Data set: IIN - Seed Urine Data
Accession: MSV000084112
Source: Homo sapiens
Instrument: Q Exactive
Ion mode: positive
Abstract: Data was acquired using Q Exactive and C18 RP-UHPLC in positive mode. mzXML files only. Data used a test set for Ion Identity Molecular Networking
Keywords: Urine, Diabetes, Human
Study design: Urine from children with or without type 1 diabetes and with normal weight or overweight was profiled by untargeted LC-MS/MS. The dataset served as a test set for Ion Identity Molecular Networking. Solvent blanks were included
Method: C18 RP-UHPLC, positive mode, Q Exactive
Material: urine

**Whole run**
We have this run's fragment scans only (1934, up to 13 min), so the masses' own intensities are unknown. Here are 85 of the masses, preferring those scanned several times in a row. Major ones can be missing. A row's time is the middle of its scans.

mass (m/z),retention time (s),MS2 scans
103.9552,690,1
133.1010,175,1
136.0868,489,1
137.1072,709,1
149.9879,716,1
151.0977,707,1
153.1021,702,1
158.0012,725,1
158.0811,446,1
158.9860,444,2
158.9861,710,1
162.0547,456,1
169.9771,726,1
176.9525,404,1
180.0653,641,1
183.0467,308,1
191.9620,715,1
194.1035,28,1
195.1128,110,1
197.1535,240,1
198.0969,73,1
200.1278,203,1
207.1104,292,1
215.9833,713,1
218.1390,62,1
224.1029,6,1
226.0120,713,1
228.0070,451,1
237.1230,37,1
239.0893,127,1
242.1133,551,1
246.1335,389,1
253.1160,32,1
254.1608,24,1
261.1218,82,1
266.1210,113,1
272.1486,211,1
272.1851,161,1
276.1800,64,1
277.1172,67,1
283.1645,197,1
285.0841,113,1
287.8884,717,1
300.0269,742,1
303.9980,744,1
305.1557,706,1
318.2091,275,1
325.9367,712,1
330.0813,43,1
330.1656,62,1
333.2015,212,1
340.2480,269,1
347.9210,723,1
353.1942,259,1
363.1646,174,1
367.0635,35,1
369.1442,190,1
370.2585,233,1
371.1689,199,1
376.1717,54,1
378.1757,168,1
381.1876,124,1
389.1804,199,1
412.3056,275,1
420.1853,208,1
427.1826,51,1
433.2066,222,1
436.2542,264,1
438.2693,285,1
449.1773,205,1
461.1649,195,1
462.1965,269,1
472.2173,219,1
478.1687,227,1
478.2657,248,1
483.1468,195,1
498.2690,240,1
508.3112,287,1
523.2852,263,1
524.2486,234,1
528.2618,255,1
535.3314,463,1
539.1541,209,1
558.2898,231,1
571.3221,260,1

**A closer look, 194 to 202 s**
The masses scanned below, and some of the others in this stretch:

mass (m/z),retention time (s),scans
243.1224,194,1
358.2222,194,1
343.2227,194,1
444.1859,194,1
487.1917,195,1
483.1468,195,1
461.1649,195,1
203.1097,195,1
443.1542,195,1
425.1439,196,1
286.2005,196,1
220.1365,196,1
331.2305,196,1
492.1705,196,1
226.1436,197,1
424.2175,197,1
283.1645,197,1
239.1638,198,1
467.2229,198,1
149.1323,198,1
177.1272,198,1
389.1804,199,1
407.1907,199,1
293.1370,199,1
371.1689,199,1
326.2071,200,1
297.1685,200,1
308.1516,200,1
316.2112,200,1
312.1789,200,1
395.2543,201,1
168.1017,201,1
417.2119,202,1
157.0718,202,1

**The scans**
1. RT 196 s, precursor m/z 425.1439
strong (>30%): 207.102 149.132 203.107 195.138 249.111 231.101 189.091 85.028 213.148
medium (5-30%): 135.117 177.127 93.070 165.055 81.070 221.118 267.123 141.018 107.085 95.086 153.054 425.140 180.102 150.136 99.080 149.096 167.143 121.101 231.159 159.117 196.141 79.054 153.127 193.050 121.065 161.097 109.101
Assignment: Ion formula probably C20H25O10+. Estimated probability 0.63.
Peaks: 79.054 C6H7+; 81.070 C6H9+; 85.028 C4H5O2+; 93.070 C7H9+; 95.086 C7H11+; 99.080 C6H11O+; 107.085 C8H11+; 109.101 C8H13+; 121.065 C8H9O+; 121.101 C9H13+; 135.117 C10H15+; 141.018 C6H5O4+; 149.096 C10H13O+; 149.132 C11H17+; 153.054 C8H9O3+; 153.127 C10H17O+; 159.117 C12H15+; 161.097 C11H13O+; 165.055 C9H9O3+; 167.143 C11H19O+; 177.127 C12H17O+; 189.091 C12H13O2+; 193.050 C10H9O4+; 195.138 C12H19O2+; 203.107 C13H15O2+; 207.102 C12H15O3+; 213.148 C12H21O3+; 221.118 C13H17O3+; 231.101 C14H15O3+; 249.111 C14H17O4+; 267.123 C14H19O5+; 425.140 C20H25O10+ precursor

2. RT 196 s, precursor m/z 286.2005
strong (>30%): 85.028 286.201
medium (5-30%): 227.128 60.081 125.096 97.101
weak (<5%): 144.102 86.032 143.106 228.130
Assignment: The ion is C15H28NO4+. Estimated probability 1.00. Class: Fatty Acyls.
Peaks: 60.081 C3H10N+; 85.028 C4H5O2+; 97.101 C7H13+; 125.096 C8H13O+; 227.128 C12H19O4+ (C3H9N lost); 286.201 C15H28NO4+ precursor

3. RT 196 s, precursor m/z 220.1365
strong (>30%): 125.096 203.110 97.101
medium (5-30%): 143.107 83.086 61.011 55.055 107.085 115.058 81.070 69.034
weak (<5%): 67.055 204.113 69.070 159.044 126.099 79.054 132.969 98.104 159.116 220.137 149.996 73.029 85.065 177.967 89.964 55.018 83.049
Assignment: The ion is C10H22NO2S+. Estimated probability 0.96. Class: Lactones.
Peaks: 55.055 C4H7+; 61.011 C2H5S+; 67.055 C5H7+; 69.034 C4H5O+; 81.070 C6H9+; 83.086 C6H11+; 97.101 C7H13+; 107.085 C8H11+; 115.058 C6H11S+; 125.096 C8H13O+; 143.107 C8H15O2+ (C2H7NS lost); 203.110 C10H19O2S+ (NH3 lost); 220.137 C10H22NO2S+ precursor

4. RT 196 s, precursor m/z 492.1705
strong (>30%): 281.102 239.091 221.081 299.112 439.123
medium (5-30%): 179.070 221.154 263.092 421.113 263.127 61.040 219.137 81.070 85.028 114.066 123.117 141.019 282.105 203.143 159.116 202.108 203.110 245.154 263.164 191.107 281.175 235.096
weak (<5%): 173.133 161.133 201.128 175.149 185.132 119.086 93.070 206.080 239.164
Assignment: Ion C20H30NO13+, likely [M+NH4]+ of C20H26O13; structure open. Estimated probability 0.95.
Peaks: 81.070 C6H9+; 85.028 C4H5O2+; 93.070 C7H9+; 119.086 C9H11+; 123.117 C9H15+; 141.019 C6H5O4+; 159.116 C12H15+; 161.133 C12H17+; 173.133 C13H17+; 179.070 C10H11O3+; 185.132 C14H17+; 191.107 C12H15O2+; 201.128 C14H17O+; 202.108 C9H16NO4+; 203.143 C14H19O+; 206.080 C11H12NO3+; 219.137 C14H19O2+; 221.081 C12H13O4+; 221.154 C14H21O2+; 235.096 C13H15O4+; 239.091 C12H15O5+; 239.164 C14H23O3+; 245.154 C16H21O2+; 263.092 C14H15O5+; 263.127 C15H19O4+; 263.164 C16H23O3+; 281.102 C14H17O6+; 281.175 C16H25O4+; 299.112 C14H19O7+; 421.113 C20H21O10+; 439.123 C20H23O11+ (2 H2O + NH3 lost)

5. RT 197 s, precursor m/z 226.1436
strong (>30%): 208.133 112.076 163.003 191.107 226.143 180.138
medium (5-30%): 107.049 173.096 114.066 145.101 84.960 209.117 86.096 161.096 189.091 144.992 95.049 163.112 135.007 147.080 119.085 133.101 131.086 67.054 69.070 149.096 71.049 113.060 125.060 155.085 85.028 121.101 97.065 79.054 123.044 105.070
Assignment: Ion C12H20NO3+, likely [M+H]+ of C12H19NO3; structure open. Estimated probability 0.97.
Peaks: 67.054 C5H7+; 69.070 C5H9+; 71.049 C4H7O+; 79.054 C6H7+; 85.028 C4H5O2+; 86.096 C5H12N+; 95.049 C6H7O+; 97.065 C6H9O+; 105.070 C8H9+; 107.049 C7H7O+; 112.076 C6H10NO+; 113.060 C6H9O2+; 119.085 C9H11+; 121.101 C9H13+; 123.044 C7H7O2+; 125.060 C7H9O2+; 131.086 C10H11+; 133.101 C10H13+ (C2H7NO3 lost); 145.101 C11H13+; 147.080 C10H11O+; 149.096 C10H13O+ (C2H7NO2 lost); 155.085 C12H11+; 161.096 C11H13O+; 163.112 C11H15O+ (CH5NO2 lost); 173.096 C12H13O+ (2 H2O + NH3 lost); 180.138 C11H18NO+ (CH2O2 lost); 191.107 C12H15O2+ (H2O + NH3 lost); 208.133 C12H18NO2+ (H2O lost); 209.117 C12H17O3+ (NH3 lost); 226.143 C12H20NO3+ precursor

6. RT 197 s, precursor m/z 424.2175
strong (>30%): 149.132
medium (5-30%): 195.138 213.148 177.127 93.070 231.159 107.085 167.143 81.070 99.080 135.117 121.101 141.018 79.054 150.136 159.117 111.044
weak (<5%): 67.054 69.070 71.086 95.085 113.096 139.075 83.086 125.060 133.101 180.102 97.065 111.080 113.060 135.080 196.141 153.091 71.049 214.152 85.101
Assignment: Ion C18H34NO10+, likely [M+NH4]+ of C18H30O10; structure open. Estimated probability 1.00.
Peaks: 67.054 C5H7+; 69.070 C5H9+; 71.086 C5H11+; 79.054 C6H7+; 81.070 C6H9+; 93.070 C7H9+; 95.085 C7H11+; 99.080 C6H11O+; 107.085 C8H11+; 111.044 C6H7O2+; 113.096 C7H13O+; 121.101 C9H13+; 135.117 C10H15+; 141.018 C6H5O4+; 149.132 C11H17+; 159.117 C12H15+; 167.143 C11H19O+; 177.127 C12H17O+; 195.138 C12H19O2+; 213.148 C12H21O3+; 231.159 C12H23O4+

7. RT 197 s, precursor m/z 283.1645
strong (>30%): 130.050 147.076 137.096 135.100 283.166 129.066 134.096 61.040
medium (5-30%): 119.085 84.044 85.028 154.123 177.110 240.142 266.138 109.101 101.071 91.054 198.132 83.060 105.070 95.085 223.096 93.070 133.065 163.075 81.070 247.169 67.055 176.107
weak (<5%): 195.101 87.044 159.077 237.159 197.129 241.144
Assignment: The ion is C14H23N2O4+. Estimated probability 0.99.
Peaks: 67.055 C5H7+; 81.070 C6H9+; 83.060 C4H7N2+; 84.044 C4H6NO+; 85.028 C4H5O2+; 87.044 C4H7O2+; 91.054 C7H7+; 93.070 C7H9+; 95.085 C7H11+; 101.071 C4H9N2O+; 105.070 C8H9+; 109.101 C8H13+; 119.085 C9H11+; 129.066 C5H9N2O2+; 130.050 C5H8NO3+; 133.065 C9H9O+; 134.096 C9H12N+; 137.096 C9H13O+; 147.076 C5H11N2O3+; 154.123 C9H16NO+; 163.075 C10H11O2+; 176.107 C11H14NO+; 195.101 C11H15O3+ (C3H8N2O lost); 197.129 C10H17N2O2+ (C4H6O2 lost); 223.096 C12H15O4+ (C2H8N2 lost); 237.159 C13H21N2O2+ (CH2O2 lost); 266.138 C14H20NO4+ (NH3 lost); 283.166 C14H23N2O4+ precursor

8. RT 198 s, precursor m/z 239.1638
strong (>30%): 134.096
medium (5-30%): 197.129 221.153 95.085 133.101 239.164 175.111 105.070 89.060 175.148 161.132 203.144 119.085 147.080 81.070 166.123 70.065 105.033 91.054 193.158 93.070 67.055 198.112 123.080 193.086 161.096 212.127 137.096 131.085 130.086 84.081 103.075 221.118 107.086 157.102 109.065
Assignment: The ion is C14H23O3+. Estimated probability 1.00.
Peaks: 67.055 C5H7+; 81.070 C6H9+; 91.054 C7H7+; 93.070 C7H9+; 95.085 C7H11+; 103.075 C5H11O2+; 105.033 C7H5O+; 105.070 C8H9+; 107.086 C8H11+; 109.065 C7H9O+; 119.085 C9H11+; 123.080 C8H11O+; 131.085 C10H11+; 133.101 C10H13+; 137.096 C9H13O+; 157.102 C12H13+; 161.096 C11H13O+; 161.132 C12H17+ (C2H6O3 lost); 175.111 C12H15O+; 175.148 C13H19+ (CH2O2 + H2O lost); 193.158 C13H21O+ (CH2O2 lost); 203.144 C14H19O+ (2 H2O lost); 221.153 C14H21O2+ (H2O lost); 239.164 C14H23O3+ precursor

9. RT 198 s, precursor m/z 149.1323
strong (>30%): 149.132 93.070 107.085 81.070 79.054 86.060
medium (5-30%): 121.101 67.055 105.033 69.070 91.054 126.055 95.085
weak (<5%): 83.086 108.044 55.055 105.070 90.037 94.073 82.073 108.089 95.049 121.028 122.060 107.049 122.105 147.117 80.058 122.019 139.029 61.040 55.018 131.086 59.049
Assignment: The ion is C11H17+. Possibly formed in the source. Estimated probability 1.00.
Peaks: 55.055 C4H7+ (C7H10 lost); 67.055 C5H7+ (C6H10 lost); 69.070 C5H9+ (C6H8 lost); 79.054 C6H7+ (C5H10 lost); 81.070 C6H9+ (C5H8 lost); 83.086 C6H11+ (C5H6 lost); 91.054 C7H7+ (C4H10 lost); 93.070 C7H9+ (C4H8 lost); 95.085 C7H11+ (C4H6 lost); 105.070 C8H9+ (C3H8 lost); 107.085 C8H11+ (C3H6 lost); 121.101 C9H13+ (C2H4 lost); 149.132 C11H17+ precursor

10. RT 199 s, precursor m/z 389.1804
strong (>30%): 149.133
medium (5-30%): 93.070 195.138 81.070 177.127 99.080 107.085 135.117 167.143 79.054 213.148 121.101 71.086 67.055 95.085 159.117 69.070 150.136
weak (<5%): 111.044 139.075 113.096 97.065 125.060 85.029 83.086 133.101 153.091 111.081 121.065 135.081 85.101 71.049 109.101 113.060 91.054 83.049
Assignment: Appears at about the same time as scan 6, and the two masses fit one molecule, C18H30O10, as [M+NH4]+ there and [M+H-H2O]+ here. So this ion is probably C18H29O9+.
Peaks: 67.055 C5H7+; 69.070 C5H9+; 71.086 C5H11+; 79.054 C6H7+; 81.070 C6H9+; 93.070 C7H9+; 95.085 C7H11+; 99.080 C6H11O+; 107.085 C8H11+; 111.044 C6H7O2+; 113.096 C7H13O+; 121.101 C9H13+; 135.117 C10H15+; 139.075 C8H11O2+; 149.133 C11H17+; 159.117 C12H15+; 167.143 C11H19O+; 177.127 C12H17O+; 195.138 C12H19O2+; 213.148 C12H21O3+

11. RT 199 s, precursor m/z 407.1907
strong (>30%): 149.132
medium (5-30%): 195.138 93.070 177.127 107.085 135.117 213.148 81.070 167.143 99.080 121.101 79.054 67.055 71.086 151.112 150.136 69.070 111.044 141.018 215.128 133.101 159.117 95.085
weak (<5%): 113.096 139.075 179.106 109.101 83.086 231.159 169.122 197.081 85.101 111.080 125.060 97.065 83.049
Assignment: Appears at about the same time as scan 6, and together they fit one molecule, C18H30O10, as [M+NH4]+ there and [M+H]+ here. So this ion is probably C18H31O10+.
Peaks: 67.055 C5H7+; 69.070 C5H9+; 71.086 C5H11+; 79.054 C6H7+; 81.070 C6H9+; 93.070 C7H9+; 95.085 C7H11+; 99.080 C6H11O+; 107.085 C8H11+; 111.044 C6H7O2+; 113.096 C7H13O+; 121.101 C9H13+; 133.101 C10H13+; 135.117 C10H15+; 141.018 C6H5O4+; 149.132 C11H17+; 151.112 C10H15O+; 159.117 C12H15+; 167.143 C11H19O+; 177.127 C12H17O+; 195.138 C12H19O2+; 213.148 C12H21O3+; 215.128 C11H19O4+

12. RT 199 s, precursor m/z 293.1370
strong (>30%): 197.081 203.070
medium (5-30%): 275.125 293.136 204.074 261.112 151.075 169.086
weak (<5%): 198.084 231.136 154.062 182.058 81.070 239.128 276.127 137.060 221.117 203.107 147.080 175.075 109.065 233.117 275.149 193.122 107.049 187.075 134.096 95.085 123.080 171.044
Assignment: Formula candidates: C16H21O5+, score 0.82. If right, neutral C16H20O5, [M+H]+. If C16H21O5+: assigned ions: 261.112 C15H17O4+, 203.070 C12H11O3+, 197.081 C10H13O4+, 169.086 C9H13O3+, 151.075 C9H11O2+. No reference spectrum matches. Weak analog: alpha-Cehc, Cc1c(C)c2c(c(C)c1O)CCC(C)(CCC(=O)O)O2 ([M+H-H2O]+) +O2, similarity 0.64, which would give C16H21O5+.

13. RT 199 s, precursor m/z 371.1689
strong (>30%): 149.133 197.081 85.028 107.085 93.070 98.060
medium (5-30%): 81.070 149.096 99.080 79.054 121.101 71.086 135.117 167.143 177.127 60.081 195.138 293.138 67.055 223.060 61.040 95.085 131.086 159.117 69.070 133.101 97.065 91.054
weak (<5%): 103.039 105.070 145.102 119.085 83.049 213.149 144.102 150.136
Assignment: Ion formula probably C18H27O8+. Another ion of the same compound would help confirm this. Estimated probability 0.86.
Peaks: 67.055 C5H7+; 69.070 C5H9+; 71.086 C5H11+; 79.054 C6H7+; 81.070 C6H9+; 83.049 C5H7O+; 85.028 C4H5O2+; 91.054 C7H7+; 93.070 C7H9+; 95.085 C7H11+; 97.065 C6H9O+; 99.080 C6H11O+; 103.039 C4H7O3+; 105.070 C8H9+; 107.085 C8H11+; 119.085 C9H11+; 121.101 C9H13+; 131.086 C10H11+; 133.101 C10H13+; 135.117 C10H15+; 145.102 C11H13+; 149.096 C10H13O+; 149.133 C11H17+; 159.117 C12H15+; 167.143 C11H19O+; 177.127 C12H17O+; 195.138 C12H19O2+; 197.081 C10H13O4+; 213.149 C12H21O3+; 223.060 C11H11O5+; 293.138 C16H21O5+ (C2H6O3 lost)

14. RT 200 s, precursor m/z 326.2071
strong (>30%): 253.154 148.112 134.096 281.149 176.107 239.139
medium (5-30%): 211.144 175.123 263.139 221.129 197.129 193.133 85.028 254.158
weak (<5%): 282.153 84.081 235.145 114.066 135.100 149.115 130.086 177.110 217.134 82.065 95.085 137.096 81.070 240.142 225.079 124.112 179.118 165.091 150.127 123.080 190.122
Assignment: Ion formula probably C16H28N3O4+. Estimated probability 0.59.
Peaks: 84.081 C5H10N+; 85.028 C4H5O2+; 134.096 C9H12N+; 148.112 C10H14N+; 175.123 C11H15N2+; 176.107 C11H14NO+; 193.133 C11H17N2O+; 197.129 C10H17N2O2+; 211.144 C11H19N2O2+; 221.129 C12H17N2O2+; 235.145 C13H19N2O2+ (C3H9NO2 lost); 239.139 C12H19N2O3+ (C4H9NO lost); 253.154 C13H21N2O3+ (C3H7NO lost); 263.139 C14H19N2O3+; 281.149 C14H21N2O4+ (C2H7N lost)

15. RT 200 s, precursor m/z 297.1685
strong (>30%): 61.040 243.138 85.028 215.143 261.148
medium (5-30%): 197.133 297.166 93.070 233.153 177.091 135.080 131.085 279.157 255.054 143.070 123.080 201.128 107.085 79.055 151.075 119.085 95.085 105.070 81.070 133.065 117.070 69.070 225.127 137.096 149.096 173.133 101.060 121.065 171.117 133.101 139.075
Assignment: Losses from the precursor: 2 H2O to 261.148, 3 H2O to 243.138, CH2O2 + H2O to 233.153. Fragments with one fitting formula: 173.133 C13H17+, 171.117 C13H15+, 149.096 C10H13O+, 143.070 C7H11O3+, 137.096 C9H13O+, 135.080 C9H11O+, 133.101 C10H13+, 131.085 C10H11+, 123.080 C8H11O+, 121.065 C8H9O+, 119.085 C9H11+, 117.070 C9H9+, 107.085 C8H11+, 105.070 C8H9+, 101.060 C5H9O2+, 95.085 C7H11+, 93.070 C7H9+, 85.028 C4H5O2+, 81.070 C6H9+, 79.055 C6H7+, 69.070 C5H9+. Formula: undetermined. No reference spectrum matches.

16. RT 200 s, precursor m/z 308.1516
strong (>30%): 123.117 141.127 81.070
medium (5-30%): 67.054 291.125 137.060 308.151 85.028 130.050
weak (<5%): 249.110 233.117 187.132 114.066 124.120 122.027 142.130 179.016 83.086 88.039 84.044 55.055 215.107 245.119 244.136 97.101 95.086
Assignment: The ion is C13H26NO5S+. Estimated probability 0.95.
Peaks: 67.054 C5H7+; 81.070 C6H9+; 85.028 C4H5O2+; 123.117 C9H15+; 130.050 C5H8NO3+; 137.060 C8H9O2+; 141.127 C9H17O+; 187.132 C10H19O3+; 291.125 C13H23O5S+ (NH3 lost); 308.151 C13H26NO5S+ precursor

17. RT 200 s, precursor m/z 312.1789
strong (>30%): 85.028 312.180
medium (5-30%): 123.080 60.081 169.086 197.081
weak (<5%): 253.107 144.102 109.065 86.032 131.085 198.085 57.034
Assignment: Ion formula probably C16H26NO5+. Estimated probability 0.74.
Peaks: 60.081 C3H10N+; 85.028 C4H5O2+; 123.080 C8H11O+; 144.102 C7H14NO2+; 169.086 C9H13O3+; 197.081 C10H13O4+; 253.107 C13H17O5+ (C3H9N lost); 312.180 C16H26NO5+ precursor

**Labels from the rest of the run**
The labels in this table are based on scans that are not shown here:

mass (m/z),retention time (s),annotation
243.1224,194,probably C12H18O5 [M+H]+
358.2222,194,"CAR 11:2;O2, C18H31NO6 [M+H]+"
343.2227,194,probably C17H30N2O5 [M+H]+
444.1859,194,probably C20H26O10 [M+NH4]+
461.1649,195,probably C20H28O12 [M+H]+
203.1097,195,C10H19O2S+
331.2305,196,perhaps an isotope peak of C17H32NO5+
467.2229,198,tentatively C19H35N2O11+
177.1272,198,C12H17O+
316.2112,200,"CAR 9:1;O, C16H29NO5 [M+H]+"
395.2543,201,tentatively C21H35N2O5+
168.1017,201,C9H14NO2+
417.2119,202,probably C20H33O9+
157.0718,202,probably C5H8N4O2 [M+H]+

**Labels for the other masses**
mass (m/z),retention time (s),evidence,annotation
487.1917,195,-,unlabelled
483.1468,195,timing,probably [M+Na]+ of the molecule that gives 461.1649 (C20H28O12)
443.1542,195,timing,probably [M+H-H2O]+ of the molecule that gives 461.1649 (C20H28O12)
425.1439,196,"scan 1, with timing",probably [M+H-2H2O]+ of the molecule that gives 461.1649 (C20H28O12)
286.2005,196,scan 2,C15H28NO4+
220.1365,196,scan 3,C10H22NO2S+
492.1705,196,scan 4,probably C20H26O13 [M+NH4]+
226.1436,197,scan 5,probably C12H19NO3 [M+H]+
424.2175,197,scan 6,probably C18H30O10 [M+NH4]+
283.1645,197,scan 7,C14H23N2O4+
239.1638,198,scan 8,C14H23O3+
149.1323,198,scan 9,C11H17+
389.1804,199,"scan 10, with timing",probably [M+H-H2O]+ of the molecule that gives 424.2175 (C18H30O10)
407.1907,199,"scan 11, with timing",probably [M+H]+ of the molecule that gives 424.2175 (C18H30O10)
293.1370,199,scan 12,unlabelled
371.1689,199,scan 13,tentatively C18H27O8+
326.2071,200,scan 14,tentatively C16H28N3O4+
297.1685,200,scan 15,unlabelled
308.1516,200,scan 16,C13H26NO5S+
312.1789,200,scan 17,tentatively C16H26NO5+

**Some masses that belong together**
- At 195 s, 4 masses probably come from one molecule, C20H28O12: 461.1649 [M+H]+, 483.1468 [M+Na]+, 443.1542 [M+H-H2O]+ and 425.1439 [M+H-2H2O]+.
- At 197 s, 3 masses probably come from one molecule, C18H30O10: 424.2175 [M+NH4]+, 407.1907 [M+H]+ and 389.1804 [M+H-H2O]+.